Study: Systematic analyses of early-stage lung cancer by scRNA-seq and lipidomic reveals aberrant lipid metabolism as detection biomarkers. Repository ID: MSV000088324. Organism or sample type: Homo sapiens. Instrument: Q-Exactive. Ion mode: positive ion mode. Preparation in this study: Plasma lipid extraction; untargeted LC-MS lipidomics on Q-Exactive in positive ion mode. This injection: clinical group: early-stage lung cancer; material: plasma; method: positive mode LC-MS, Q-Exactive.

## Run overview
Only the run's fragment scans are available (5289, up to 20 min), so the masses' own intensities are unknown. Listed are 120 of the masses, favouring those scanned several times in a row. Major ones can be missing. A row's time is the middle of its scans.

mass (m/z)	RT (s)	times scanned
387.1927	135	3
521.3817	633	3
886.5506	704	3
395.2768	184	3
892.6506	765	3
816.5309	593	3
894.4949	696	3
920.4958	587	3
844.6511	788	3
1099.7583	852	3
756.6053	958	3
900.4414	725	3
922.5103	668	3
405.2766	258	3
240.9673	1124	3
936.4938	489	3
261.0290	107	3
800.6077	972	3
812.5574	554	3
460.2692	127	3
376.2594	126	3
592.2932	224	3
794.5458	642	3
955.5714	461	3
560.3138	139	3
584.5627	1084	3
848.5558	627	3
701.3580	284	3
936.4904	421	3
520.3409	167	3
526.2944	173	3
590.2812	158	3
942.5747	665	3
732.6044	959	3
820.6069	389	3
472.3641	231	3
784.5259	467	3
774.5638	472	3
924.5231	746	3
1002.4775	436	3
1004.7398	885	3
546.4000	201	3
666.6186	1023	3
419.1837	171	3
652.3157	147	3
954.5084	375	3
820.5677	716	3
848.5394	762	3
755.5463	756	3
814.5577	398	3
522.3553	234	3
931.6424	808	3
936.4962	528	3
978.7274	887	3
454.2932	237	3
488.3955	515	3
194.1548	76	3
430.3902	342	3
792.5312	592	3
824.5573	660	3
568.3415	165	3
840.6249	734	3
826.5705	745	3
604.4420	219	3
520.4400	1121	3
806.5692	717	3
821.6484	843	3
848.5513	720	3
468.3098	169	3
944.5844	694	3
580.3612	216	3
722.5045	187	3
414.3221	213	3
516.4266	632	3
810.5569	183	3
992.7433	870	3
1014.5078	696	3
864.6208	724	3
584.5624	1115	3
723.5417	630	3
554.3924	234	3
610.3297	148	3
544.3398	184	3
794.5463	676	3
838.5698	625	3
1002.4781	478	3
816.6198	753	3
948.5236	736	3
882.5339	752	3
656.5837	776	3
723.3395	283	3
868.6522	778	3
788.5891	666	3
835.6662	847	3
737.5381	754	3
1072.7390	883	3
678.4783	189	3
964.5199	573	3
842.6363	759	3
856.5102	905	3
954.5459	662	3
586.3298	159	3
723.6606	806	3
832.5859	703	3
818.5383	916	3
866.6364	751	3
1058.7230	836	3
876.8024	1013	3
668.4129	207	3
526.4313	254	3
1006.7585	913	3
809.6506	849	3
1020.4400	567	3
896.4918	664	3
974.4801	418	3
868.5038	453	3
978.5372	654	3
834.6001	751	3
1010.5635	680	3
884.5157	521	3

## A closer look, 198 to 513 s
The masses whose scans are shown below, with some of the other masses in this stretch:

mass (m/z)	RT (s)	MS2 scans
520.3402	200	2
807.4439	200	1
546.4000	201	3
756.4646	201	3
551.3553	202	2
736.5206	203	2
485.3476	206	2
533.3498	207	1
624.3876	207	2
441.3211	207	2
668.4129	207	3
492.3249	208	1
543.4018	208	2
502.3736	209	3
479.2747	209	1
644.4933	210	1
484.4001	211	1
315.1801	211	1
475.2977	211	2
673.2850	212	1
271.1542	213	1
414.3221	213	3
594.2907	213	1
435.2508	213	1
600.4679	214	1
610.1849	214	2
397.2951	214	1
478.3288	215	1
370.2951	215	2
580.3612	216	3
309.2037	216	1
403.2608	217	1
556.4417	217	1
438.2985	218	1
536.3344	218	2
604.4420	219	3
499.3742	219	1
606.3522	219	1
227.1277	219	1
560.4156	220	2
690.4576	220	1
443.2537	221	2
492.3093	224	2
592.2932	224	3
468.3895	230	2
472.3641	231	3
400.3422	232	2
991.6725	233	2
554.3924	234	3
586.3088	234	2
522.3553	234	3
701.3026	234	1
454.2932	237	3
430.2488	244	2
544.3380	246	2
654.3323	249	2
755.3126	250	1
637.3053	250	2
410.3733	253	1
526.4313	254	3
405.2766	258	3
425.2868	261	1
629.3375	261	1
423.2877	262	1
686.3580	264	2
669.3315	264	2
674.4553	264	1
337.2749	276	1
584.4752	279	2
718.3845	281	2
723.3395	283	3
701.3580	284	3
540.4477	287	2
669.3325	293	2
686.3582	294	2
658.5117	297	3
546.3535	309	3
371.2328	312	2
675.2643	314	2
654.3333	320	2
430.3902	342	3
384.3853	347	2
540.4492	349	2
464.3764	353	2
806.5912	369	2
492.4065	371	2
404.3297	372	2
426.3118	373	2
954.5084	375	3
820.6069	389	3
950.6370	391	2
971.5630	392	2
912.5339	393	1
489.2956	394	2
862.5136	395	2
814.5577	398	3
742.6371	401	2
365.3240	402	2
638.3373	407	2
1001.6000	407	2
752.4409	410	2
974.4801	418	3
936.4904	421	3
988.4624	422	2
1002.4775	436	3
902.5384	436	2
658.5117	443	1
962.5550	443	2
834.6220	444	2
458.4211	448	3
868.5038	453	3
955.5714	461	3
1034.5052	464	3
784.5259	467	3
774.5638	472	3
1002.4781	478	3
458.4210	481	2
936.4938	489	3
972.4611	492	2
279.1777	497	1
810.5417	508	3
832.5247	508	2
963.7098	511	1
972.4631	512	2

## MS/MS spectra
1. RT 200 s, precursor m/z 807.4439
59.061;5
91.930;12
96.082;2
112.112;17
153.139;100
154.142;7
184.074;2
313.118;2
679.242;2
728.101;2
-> Small ions: 153.139 C9H17N2+, 112.112 C7H14N+, 59.061 C2H7N2+. Formula: undetermined. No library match.

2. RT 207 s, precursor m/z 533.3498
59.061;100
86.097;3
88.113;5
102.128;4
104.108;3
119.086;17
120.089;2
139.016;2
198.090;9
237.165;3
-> Ion formula probably C30H50N2O4P+. This ion alone may not settle the call.
Annotated peaks: m/z 198.090 C6H17NO4P+ | m/z 119.086 C9H11+ | m/z 102.128 C6H16N+ | m/z 88.113 C5H14N+ | m/z 59.061 C2H7N2+

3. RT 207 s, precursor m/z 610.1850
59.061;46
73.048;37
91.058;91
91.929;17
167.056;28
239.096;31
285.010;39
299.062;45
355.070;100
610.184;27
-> Likely siloxane background ion.

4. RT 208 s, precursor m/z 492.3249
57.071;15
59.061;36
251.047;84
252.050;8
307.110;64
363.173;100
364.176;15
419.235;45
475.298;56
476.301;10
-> Tentatively bis(2,4-ditert-butylphenyl) hydrogen phosphate, CC(C)(C)c1ccc(OP(=O)(O)Oc2ccc(C(C)(C)C)cc2C(C)(C)C)c(C(C)(C)C)c1 (C28H43O4P, [M+NH4]+).
Structure candidates for C28H43O4P [M+NH4]+, most likely first: bis(2,4-ditert-butylphenyl) hydrogen phosphate, CC(C)(C)c1ccc(OP(=O)(O)Oc2ccc(C(C)(C)C)cc2C(C)(C)C)c(C(C)(C)C)c1 (0.63) | bis(2,6-ditert-butylphenyl) hydrogen phosphate, CC(C)(C)c1cccc(C(C)(C)C)c1OP(=O)(O)Oc1c(C(C)(C)C)cccc1C(C)(C)C (0.04) | bis(3,5-ditert-butylphenyl) hydrogen phosphate, CC(C)(C)c1cc(OP(=O)(O)Oc2cc(C(C)(C)C)cc(C(C)(C)C)c2)cc(C(C)(C)C)c1 (0.03) | not listed (0.30)
Annotated peaks: m/z 475.298 C28H44O4P+ | m/z 419.235 C24H36O4P+ | m/z 363.173 C20H28O4P+ | m/z 307.110 C16H20O4P+ | m/z 251.047 C12H12O4P+ | m/z 57.071 C4H9+

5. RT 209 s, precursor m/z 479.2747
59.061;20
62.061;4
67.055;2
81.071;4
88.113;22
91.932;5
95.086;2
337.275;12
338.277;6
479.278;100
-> Small ions: 95.086 C7H11+, 88.113 C5H14N+, 81.071 C6H9+, 67.055 C5H7+, 62.061 C2H8NO+, 59.061 C2H7N2+. Formula: undetermined. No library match.

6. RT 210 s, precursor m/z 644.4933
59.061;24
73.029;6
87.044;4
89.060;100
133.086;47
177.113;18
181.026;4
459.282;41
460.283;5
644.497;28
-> C32H70NO11+; most likely C32H66O11 as [M+NH4]+. No structure assigned.
Structure candidates for C32H66O11 [M+NH4]+, most likely first: CCCCCCCCCCCCOCCOCCOCCOCCOCCOCCOCCOCCOCCOCCO (0.37) | CC(C)CC(C)CC(CC(C)C)OCCOCCOCCOCCOCCOCCOCCOCCOCCOCCO (0.06) | CCCCCCCCCCC(C)OCCOCCOCCOCCOCCOCCOCCOCCOCCOCCO (in silico) (0.04) | not listed (0.53)
Annotated peaks: m/z 644.497 precursor | m/z 459.282 C20H43O11+ | m/z 177.113 C8H17O4+ | m/z 133.086 C6H13O3+ | m/z 89.060 C4H9O2+ | m/z 73.029 C3H5O2+

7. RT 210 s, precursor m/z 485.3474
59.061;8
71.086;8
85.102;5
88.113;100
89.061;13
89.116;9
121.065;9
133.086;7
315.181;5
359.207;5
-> Composition C27H49O7+; not identified further. Much of the strong signal is not assigned to this ion.

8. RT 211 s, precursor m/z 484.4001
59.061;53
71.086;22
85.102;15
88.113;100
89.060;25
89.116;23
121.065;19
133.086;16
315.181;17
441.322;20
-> Ion formula probably C28H54NO5+.
Annotated peaks: m/z 121.065 C8H9O+ | m/z 88.113 C5H14N+ | m/z 85.102 C6H13+ | m/z 71.086 C5H11+

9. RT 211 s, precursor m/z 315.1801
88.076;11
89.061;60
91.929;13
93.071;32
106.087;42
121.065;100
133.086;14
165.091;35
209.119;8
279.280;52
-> C16H27O6+; most likely C16H26O6 as [M+H]+. No structure assigned.
Structure candidates for C16H26O6 [M+H]+, most likely first: 2-[2-[2-[2-(2-phenoxyethoxy)ethoxy]ethoxy]ethoxy]ethanol, OCCOCCOCCOCCOCCOc1ccccc1 (0.49) | 2,5,8,11,14,17-hexaoxabicyclo[16.4.0]docosa-19,21-diene, C1=CC2OCCOCCOCCOCCOCCOC2C=C1 (0.05) | not listed (0.46)
Annotated peaks: m/z 209.119 C12H17O3+ | m/z 165.091 C10H13O2+ | m/z 133.086 C6H13O3+ | m/z 121.065 C8H9O+ | m/z 93.071 C7H9+ | m/z 89.061 C4H9O2+

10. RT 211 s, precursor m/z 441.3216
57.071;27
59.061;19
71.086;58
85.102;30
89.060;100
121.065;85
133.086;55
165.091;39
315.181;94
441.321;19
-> Tentatively CCCCCCC(C)(C)c1ccc(OCCOCCOCCOCCOCCO)cc1 or a related isomer (C25H44O6, [M+H]+).
Structure candidates for C25H44O6 [M+H]+, most likely first: CCCCCCC(C)(C)c1ccc(OCCOCCOCCOCCOCCO)cc1 (0.19) | CCCCCCCCCc1ccc(OCCOCCOCCOCCOCCO)cc1 (0.13) | not listed (0.68)
Annotated peaks: m/z 441.321 precursor | m/z 315.181 C16H27O6+ | m/z 165.091 C10H13O2+ | m/z 121.065 C8H9O+ | m/z 85.102 C6H13+ | m/z 71.086 C5H11+ | m/z 57.071 C4H9+

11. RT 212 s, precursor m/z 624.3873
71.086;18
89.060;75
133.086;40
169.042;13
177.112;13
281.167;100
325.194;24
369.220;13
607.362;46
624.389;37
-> Precursor loses NH3 to 607.362. Small ions: 89.060 C4H9O2+, 71.086 C5H11+. Formula: undetermined. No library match.

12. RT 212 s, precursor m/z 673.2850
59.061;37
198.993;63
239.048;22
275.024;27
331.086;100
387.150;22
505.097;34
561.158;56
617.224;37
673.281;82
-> Precursor loses C4H8 to 617.224. Small ions: 59.061 C2H7N2+. Formula: undetermined. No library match.

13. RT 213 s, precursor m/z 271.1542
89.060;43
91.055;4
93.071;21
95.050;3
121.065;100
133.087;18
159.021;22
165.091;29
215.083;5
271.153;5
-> [M+H]+ of C14H22O5, probably 2-[2-[2-(2-phenoxyethoxy)ethoxy]ethoxy]ethanol, OCCOCCOCCOCCOc1ccccc1.
Structure candidates for C14H22O5 [M+H]+, most likely first: 2-[2-[2-(2-phenoxyethoxy)ethoxy]ethoxy]ethanol, OCCOCCOCCOCCOc1ccccc1 (0.76) | not listed (0.24)
Annotated peaks: m/z 271.153 precursor | m/z 165.091 C10H13O2+ (*CCOCCOc1ccccc1) | m/z 133.087 C6H13O3+ (*CCOCCOCCO) | m/z 121.065 C8H9O+ (*CCOc1ccccc1) | m/z 93.071 C7H9+ | m/z 91.055 C7H7+ | m/z 89.060 C4H9O2+ (*CCOCCO)

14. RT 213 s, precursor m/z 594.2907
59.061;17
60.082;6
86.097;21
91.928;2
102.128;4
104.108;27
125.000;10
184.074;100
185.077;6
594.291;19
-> Small ions: 104.108 C5H14NO+, 86.097 C5H12N+, 60.082 C3H10N+, 59.061 C2H7N2+. Formula: undetermined. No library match.

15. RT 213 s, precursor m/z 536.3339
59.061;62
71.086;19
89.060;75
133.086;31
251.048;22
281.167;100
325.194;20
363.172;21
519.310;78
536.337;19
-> Precursor loses NH3 to 519.310. Small ions: 89.060 C4H9O2+, 71.086 C5H11+, 59.061 C2H7N2+. Tentative formulas, best first: C23H44F2N7O5+, score 0.31. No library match.

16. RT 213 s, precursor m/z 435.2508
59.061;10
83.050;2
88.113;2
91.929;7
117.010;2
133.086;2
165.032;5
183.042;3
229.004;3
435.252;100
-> Small ions: 88.113 C5H14N+, 83.050 C5H7O+, 59.061 C2H7N2+. Formula: undetermined. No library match.

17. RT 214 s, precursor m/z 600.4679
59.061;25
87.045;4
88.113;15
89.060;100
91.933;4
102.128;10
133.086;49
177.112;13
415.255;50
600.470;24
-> Likely Polidocanol, CCCCCCCCCCCCOCCOCCOCCOCCOCCOCCOCCOCCOCCO or a close isomer (C30H62O10, [M+NH4]+).
Annotated peaks: m/z 600.470 precursor | m/z 415.255 C18H39O10+ | m/z 177.112 C8H17O4+ | m/z 133.086 C6H13O3+ | m/z 89.060 C4H9O2+ | m/z 87.045 C4H7O2+

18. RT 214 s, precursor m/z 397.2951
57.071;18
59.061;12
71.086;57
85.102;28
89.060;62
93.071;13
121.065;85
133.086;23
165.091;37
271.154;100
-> C23H41O5+; most likely C23H40O5 as [M+H]+. No structure assigned.
Structure candidates for C23H40O5 [M+H]+, most likely first: CCCCCCC(C)(C)c1ccc(OCCOCCOCCOCCO)cc1 (0.08) | nonoxynol 4, CCCCCCCCCc1ccc(OCCOCCOCCOCCO)cc1 (0.07) | not listed (0.85)
Annotated peaks: m/z 271.154 C14H23O5+ | m/z 165.091 C10H13O2+ | m/z 121.065 C8H9O+ | m/z 93.071 C7H9+ | m/z 85.102 C6H13+ | m/z 71.086 C5H11+ | m/z 57.071 C4H9+

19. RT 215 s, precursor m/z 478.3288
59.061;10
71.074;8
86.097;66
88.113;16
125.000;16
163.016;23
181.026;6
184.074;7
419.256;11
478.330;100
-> Probably LPC 16:0, C24H50NO7P, as [M+H-H2O]+.
Annotated peaks: m/z 478.330 precursor | m/z 419.256 C21H40O6P+ | m/z 184.074 C5H15NO4P+ | m/z 181.026 C5H10O5P+ | m/z 163.016 C5H8O4P+ | m/z 125.000 C2H6O4P+ | m/z 88.113 C5H14N+ | m/z 86.097 C5H12N+

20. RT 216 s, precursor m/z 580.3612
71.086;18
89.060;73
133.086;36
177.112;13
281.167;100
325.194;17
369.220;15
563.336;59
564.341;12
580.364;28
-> Ion formula probably C29H55ClNO8+.
Structure candidates for C29H51ClO8 [M+NH4]+, most likely first: CCCCCCCCCc1ccc(OCCOCCOCCOCCOCCOCCOCCO)c(Cl)c1 (in silico) (0.18) | not listed (0.82)
Annotated peaks: m/z 580.364 precursor | m/z 563.336 C29H52ClO8+ | m/z 281.167 C17H26ClO+ | m/z 71.086 C5H11+

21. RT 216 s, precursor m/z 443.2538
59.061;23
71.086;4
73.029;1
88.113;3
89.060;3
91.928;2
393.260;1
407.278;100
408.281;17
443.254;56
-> Precursor loses HCl to 407.278. Small ions: 59.061 C2H7N2+. Formula: undetermined. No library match.

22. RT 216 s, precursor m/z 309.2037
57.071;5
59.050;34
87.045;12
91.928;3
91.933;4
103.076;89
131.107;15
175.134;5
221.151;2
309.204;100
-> [M+Na]+ of C16H30O4, probably 2,2,4-Trimethyl-1,3-pentadienol diisobutyrate, CC(C)C(=O)OCC(C)(C)C(OC(=O)C(C)C)C(C)C. Likely class: Carboxylic acids and derivatives. This ion alone may not settle the call.
Annotated peaks: m/z 309.204 precursor | m/z 175.134 C9H19O3+ | m/z 131.107 C7H15O2+ | m/z 103.076 C5H11O2+ (*COC(=O)C(C)C) | m/z 87.045 C4H7O2+ (*OC(=O)C(C)C) | m/z 59.050 C3H7O+ | m/z 57.071 C4H9+

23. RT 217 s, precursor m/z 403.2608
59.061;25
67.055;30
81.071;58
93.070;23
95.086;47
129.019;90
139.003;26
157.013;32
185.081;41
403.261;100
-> Small ions: 95.086 C7H11+, 93.070 C7H9+, 81.071 C6H9+, 67.055 C5H7+, 59.061 C2H7N2+. Tentative formulas, best first: C23H35N2O4+, score 0.20. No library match.

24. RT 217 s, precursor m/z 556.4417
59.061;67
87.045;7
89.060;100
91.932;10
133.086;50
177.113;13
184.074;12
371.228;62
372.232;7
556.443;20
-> Likely Octaethylene glycol monododecyl ether, CCCCCCCCCCCCOCCOCCOCCOCCOCCOCCOCCOCCO or a close isomer (C28H58O9, [M+NH4]+).
Annotated peaks: m/z 556.443 precursor | m/z 371.228 C16H35O9+ | m/z 177.113 C8H17O4+ | m/z 133.086 C6H13O3+ | m/z 89.060 C4H9O2+ | m/z 87.045 C4H7O2+

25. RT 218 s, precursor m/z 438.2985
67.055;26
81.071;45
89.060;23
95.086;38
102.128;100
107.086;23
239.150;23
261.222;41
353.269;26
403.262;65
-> Precursor loses H2O + NH3 to 403.262. Small ions: 107.086 C8H11+, 102.128 C6H16N+, 95.086 C7H11+, 89.060 C4H9O2+, 81.071 C6H9+, 67.055 C5H7+. Tentative formulas, best first: C21H45NO6P+, score 0.44. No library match.

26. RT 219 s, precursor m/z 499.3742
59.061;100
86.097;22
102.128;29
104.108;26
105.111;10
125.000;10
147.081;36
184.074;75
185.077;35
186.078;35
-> Small ions: 104.108 C5H14NO+, 102.128 C6H16N+, 86.097 C5H12N+, 59.061 C2H7N2+. Formula: undetermined. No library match.

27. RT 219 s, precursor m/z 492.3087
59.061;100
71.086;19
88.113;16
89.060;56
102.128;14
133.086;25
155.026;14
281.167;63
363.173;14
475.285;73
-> Ion formula probably C25H47ClNO6+.
Structure candidates for C25H43ClO6 [M+NH4]+, most likely first: CCCCCCCCCc1ccc(OCCOCCOCCOCCOCCO)c(Cl)c1 (in silico) (0.07) | CCCCCCC(C)(C)c1ccc(OCCOCCOCCOCCOCCO)c(Cl)c1 (in silico) (0.05) | not listed (0.88)
Annotated peaks: m/z 475.285 C25H44ClO6+ | m/z 155.026 C8H8ClO+ | m/z 71.086 C5H11+

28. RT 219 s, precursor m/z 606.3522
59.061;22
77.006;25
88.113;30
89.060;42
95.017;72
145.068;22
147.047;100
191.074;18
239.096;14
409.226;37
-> Small ions: 89.060 C4H9O2+, 88.113 C5H14N+, 59.061 C2H7N2+. Formula: undetermined. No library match.

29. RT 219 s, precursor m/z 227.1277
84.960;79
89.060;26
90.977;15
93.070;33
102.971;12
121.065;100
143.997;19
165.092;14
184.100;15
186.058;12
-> Tentatively 2-[2-(2-phenoxyethoxy)ethoxy]ethanol, OCCOCCOCCOc1ccccc1 (C12H18O4, [M+H]+).
Structure candidates for C12H18O4 [M+H]+, most likely first: 2-[2-(2-phenoxyethoxy)ethoxy]ethanol, OCCOCCOCCOc1ccccc1 (0.56) | not listed (0.44)
Annotated peaks: m/z 165.092 C10H13O2+ | m/z 121.065 C8H9O+ | m/z 93.070 C7H9+ | m/z 89.060 C4H9O2+

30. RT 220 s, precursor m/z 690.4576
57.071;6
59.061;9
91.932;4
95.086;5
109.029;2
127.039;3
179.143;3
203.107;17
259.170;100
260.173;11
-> Small ions: 95.086 C7H11+, 59.061 C2H7N2+, 57.071 C4H9+. Formula: undetermined. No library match.

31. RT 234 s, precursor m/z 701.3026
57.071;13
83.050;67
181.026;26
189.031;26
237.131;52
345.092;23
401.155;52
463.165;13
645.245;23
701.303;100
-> Precursor loses C4H8 to 645.245. Small ions: 83.050 C5H7O+, 57.071 C4H9+. Formula: undetermined. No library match.

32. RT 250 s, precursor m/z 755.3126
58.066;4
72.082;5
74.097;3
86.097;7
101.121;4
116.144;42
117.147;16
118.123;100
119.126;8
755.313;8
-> Small ions: 118.123 C6H16NO+, 116.144 C7H18N+, 86.097 C5H12N+, 72.082 C4H10N+. Formula: undetermined. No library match.

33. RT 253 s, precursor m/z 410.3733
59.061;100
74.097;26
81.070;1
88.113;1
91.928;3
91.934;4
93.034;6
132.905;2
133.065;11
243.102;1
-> Small ions: 74.097 C4H12N+, 59.061 C2H7N2+. Tentative formulas, best first: C24H48N3O2+, score 0.16. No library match.

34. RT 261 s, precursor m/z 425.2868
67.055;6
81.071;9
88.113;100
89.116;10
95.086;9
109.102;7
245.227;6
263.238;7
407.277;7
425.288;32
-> Ion formula probably C22H42NaO6+. This ion alone may not settle the call. Much of the strong signal is not assigned to this ion.

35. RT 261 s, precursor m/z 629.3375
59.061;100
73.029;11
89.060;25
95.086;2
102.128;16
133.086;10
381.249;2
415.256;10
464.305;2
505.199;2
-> Small ions: 102.128 C6H16N+, 89.060 C4H9O2+, 73.029 C3H5O2+, 59.061 C2H7N2+. Formula: undetermined. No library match.

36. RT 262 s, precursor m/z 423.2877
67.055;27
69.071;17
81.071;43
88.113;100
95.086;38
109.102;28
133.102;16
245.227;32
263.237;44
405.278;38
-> Precursor loses H2O to 405.278. Small ions: 133.102 C10H13+, 109.102 C8H13+, 95.086 C7H11+, 88.113 C5H14N+, 81.071 C6H9+, 69.071 C5H9+, 67.055 C5H7+. Tentative formulas, best first: C23H39N2O5+, score 0.41. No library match.

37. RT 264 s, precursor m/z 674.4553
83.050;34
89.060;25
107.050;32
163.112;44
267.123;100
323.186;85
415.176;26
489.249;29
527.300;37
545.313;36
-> Small ions: 89.060 C4H9O2+. Formula: undetermined. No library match.

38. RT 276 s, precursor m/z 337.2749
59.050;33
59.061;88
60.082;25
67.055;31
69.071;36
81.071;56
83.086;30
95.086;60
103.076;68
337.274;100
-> Composition C21H37O3+; not identified further.
Annotated peaks: m/z 337.274 precursor | m/z 103.076 C5H11O2+ | m/z 95.086 C7H11+ | m/z 83.086 C6H11+ | m/z 81.071 C6H9+ | m/z 69.071 C5H9+ | m/z 67.055 C5H7+ | m/z 59.050 C3H7O+

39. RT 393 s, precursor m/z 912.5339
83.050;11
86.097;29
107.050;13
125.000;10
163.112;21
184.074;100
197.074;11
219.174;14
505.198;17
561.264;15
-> Small ions: 86.097 C5H12N+, 83.050 C5H7O+. Formula: undetermined. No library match.

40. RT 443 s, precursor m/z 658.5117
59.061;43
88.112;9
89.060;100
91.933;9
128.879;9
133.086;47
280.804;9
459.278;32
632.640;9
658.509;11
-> Small ions: 89.060 C4H9O2+, 88.112 C5H14N+, 59.061 C2H7N2+. Formula: undetermined. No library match.

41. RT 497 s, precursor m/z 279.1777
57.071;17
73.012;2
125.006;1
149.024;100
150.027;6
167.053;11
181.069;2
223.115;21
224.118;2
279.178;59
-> Precursor loses C4H8 to 223.115. Small ions: 57.071 C4H9+. Formula: undetermined. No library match.

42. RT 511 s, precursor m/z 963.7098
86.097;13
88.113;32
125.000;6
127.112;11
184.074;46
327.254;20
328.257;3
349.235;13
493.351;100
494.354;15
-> Small ions: 88.113 C5H14N+, 86.097 C5H12N+. Formula: undetermined. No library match.

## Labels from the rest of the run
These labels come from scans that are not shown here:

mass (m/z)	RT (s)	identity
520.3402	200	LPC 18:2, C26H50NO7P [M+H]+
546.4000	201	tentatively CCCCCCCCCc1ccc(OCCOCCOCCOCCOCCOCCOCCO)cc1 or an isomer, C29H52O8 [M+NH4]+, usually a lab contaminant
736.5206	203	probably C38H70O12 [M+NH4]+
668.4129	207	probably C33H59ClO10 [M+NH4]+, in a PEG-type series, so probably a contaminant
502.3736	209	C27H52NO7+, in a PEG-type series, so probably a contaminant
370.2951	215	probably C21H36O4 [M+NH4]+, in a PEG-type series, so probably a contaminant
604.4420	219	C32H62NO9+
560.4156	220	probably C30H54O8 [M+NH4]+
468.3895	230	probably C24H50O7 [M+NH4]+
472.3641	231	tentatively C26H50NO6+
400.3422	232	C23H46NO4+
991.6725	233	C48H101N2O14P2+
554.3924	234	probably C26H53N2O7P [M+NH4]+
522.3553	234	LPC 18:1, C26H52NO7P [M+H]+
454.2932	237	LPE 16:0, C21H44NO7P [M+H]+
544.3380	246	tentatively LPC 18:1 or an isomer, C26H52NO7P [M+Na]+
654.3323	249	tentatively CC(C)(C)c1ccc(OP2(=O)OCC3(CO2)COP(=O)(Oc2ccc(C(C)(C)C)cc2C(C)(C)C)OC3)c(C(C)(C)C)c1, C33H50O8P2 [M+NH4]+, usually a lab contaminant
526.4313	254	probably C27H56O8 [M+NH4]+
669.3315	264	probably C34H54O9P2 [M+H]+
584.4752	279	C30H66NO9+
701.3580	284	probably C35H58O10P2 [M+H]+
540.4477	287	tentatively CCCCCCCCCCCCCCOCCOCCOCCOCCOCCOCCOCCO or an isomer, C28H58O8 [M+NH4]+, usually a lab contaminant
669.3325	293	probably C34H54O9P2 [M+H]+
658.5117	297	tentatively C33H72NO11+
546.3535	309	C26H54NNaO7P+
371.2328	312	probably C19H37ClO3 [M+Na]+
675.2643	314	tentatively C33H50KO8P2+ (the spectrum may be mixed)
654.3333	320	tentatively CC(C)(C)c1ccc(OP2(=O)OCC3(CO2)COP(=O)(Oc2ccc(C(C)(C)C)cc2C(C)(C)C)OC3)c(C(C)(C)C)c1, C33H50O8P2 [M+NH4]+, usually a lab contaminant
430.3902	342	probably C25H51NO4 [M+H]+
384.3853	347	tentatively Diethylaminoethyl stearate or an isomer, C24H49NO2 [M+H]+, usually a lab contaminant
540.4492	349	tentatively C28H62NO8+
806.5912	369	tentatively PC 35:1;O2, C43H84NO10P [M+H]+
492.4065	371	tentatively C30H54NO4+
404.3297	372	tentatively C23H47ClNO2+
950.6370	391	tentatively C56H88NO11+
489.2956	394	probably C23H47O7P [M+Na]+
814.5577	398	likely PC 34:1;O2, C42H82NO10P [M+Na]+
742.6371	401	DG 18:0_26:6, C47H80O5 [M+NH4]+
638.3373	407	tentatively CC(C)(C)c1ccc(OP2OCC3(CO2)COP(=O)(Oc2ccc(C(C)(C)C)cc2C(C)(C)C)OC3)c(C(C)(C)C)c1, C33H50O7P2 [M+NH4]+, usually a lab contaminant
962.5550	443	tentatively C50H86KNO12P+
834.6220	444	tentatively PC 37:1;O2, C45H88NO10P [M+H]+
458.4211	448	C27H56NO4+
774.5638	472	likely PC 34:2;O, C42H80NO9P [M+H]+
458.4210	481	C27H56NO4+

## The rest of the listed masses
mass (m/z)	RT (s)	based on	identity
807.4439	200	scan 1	unlabelled
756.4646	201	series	likely an ethoxylated polymer, in a series 44.026 Da apart in neutral mass
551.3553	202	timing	probably [M+Na]+ of the molecule that gives 546.4000 (tentatively CCCCCCCCCc1ccc(OCCOCCOCCOCCOCCOCCOCCO)cc1 or an isomer), usually a lab contaminant
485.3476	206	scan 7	probably C27H49O7+ (the spectrum may be mixed)
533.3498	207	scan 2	tentatively C30H50N2O4P+
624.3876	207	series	likely an ethoxylated polymer, in a series 44.026 Da apart in neutral mass
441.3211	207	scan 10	tentatively CCCCCCC(C)(C)c1ccc(OCCOCCOCCOCCOCCO)cc1 or an isomer, C25H44O6 [M+H]+, usually a lab contaminant
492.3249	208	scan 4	tentatively bis(2,4-ditert-butylphenyl) hydrogen phosphate, C28H43O4P [M+NH4]+, usually a lab contaminant
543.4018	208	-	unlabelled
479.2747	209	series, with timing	probably [M+K]+ of the molecule that gives 441.3211 (tentatively CCCCCCC(C)(C)c1ccc(OCCOCCOCCOCCOCCO)cc1 or an isomer), usually a lab contaminant
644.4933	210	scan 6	probably C32H66O11 [M+NH4]+
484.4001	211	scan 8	tentatively C28H54NO5+
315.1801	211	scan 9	probably C16H26O6 [M+H]+
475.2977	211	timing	probably [M+H]+ of the molecule that gives 492.3249 (C28H43O4P), usually a lab contaminant
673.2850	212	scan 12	unlabelled
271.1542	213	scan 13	likely 2-[2-[2-(2-phenoxyethoxy)ethoxy]ethoxy]ethanol, C14H22O5 [M+H]+, usually a lab contaminant
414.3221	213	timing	probably [M+NH4]+ of the molecule that gives 397.2951 (C23H40O5)
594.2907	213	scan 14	unlabelled
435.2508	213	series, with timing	probably [M+K]+ of the molecule that gives 397.2951 (C23H40O5)
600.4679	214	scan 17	likely Polidocanol or an isomer, C30H62O10 [M+NH4]+, usually a lab contaminant
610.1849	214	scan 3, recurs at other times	probably a siloxane background ion (perhaps background, or a peak's tail)
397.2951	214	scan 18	probably C23H40O5 [M+H]+
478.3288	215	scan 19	likely LPC 16:0, C24H50NO7P [M+H-H2O]+
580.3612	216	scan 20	tentatively C29H55ClNO8+, in a PEG-type series, so probably a contaminant
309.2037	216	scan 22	likely 2,2,4-Trimethyl-1,3-pentadienol diisobutyrate, C16H30O4 [M+Na]+, usually a lab contaminant
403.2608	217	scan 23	unlabelled
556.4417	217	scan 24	likely Octaethylene glycol monododecyl ether or an isomer, C28H58O9 [M+NH4]+, usually a lab contaminant
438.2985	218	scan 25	unlabelled
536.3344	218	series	likely an ethoxylated polymer, in a series 44.026 Da apart in neutral mass
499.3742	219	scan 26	unlabelled
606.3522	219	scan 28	unlabelled
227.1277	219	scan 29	tentatively 2-[2-(2-phenoxyethoxy)ethoxy]ethanol, C12H18O4 [M+H]+, usually a lab contaminant
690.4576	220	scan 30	unlabelled
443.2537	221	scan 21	unlabelled
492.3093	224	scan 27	tentatively C25H47ClNO6+, in a PEG-type series, so probably a contaminant
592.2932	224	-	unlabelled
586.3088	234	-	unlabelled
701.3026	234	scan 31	unlabelled
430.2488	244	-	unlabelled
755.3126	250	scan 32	unlabelled
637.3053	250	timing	probably [M+H]+ of the molecule that gives 654.3323 (C33H50O8P2), usually a lab contaminant
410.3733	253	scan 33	unlabelled
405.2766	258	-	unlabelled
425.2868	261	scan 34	tentatively C22H42NaO6+ (the spectrum may be mixed)
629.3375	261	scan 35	unlabelled
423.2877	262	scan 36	unlabelled
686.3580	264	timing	probably [M+NH4]+ of the molecule that gives 669.3315 (C34H54O9P2)
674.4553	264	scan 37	unlabelled
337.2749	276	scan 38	C21H37O3+
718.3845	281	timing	probably [M+NH4]+ of the molecule that gives 701.3580 (C35H58O10P2)
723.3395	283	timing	probably [M+Na]+ of the molecule that gives 701.3580 (C35H58O10P2)
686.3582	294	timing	probably [M+NH4]+ of the molecule that gives 669.3325 (C34H54O9P2)
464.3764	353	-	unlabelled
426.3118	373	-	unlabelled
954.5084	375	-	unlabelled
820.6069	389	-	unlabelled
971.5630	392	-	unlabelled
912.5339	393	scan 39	unlabelled
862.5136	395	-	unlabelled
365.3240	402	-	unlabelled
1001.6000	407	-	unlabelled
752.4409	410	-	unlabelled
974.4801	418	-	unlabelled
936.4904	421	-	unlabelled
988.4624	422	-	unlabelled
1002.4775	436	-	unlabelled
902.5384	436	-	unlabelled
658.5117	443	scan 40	unlabelled
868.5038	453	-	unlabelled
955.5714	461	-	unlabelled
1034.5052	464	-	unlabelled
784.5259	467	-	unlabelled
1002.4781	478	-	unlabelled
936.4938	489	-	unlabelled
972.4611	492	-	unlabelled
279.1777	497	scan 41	unlabelled
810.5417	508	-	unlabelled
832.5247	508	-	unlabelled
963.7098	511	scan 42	unlabelled
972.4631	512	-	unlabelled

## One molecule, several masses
- At 201 s, 2 masses probably come from one molecule, tentatively CCCCCCCCCc1ccc(OCCOCCOCCOCCOCCOCCOCCO)cc1 or an isomer (C29H52O8), usually a lab contaminant: 546.4000 [M+NH4]+ and 551.3553 [M+Na]+.
- At 207 s, 2 masses probably come from one molecule, tentatively CCCCCCC(C)(C)c1ccc(OCCOCCOCCOCCOCCO)cc1 or an isomer (C25H44O6), usually a lab contaminant: 441.3211 [M+H]+ and 479.2747 [M+K]+.
- At 208 s, 2 masses probably come from one molecule, tentatively bis(2,4-ditert-butylphenyl) hydrogen phosphate (C28H43O4P), usually a lab contaminant: 492.3249 [M+NH4]+ and 475.2977 [M+H]+.
- At 214 s, 3 masses probably come from one molecule, C23H40O5: 397.2951 [M+H]+, 414.3221 [M+NH4]+ and 435.2508 [M+K]+.
- At 249 s, 2 masses probably come from one molecule, tentatively CC(C)(C)c1ccc(OP2(=O)OCC3(CO2)COP(=O)(Oc2ccc(C(C)(C)C)cc2C(C)(C)C)OC3)c(C(C)(C)C)c1 (C33H50O8P2), usually a lab contaminant: 654.3323 [M+NH4]+ and 637.3053 [M+H]+.
- At 264 s, 2 masses probably come from one molecule, C34H54O9P2: 669.3315 [M+H]+ and 686.3580 [M+NH4]+.
- At 284 s, 3 masses probably come from one molecule, C35H58O10P2: 701.3580 [M+H]+, 723.3395 [M+Na]+ and 718.3845 [M+NH4]+.
- At 293 s, 2 masses probably come from one molecule, C34H54O9P2: 669.3325 [M+H]+ and 686.3582 [M+NH4]+.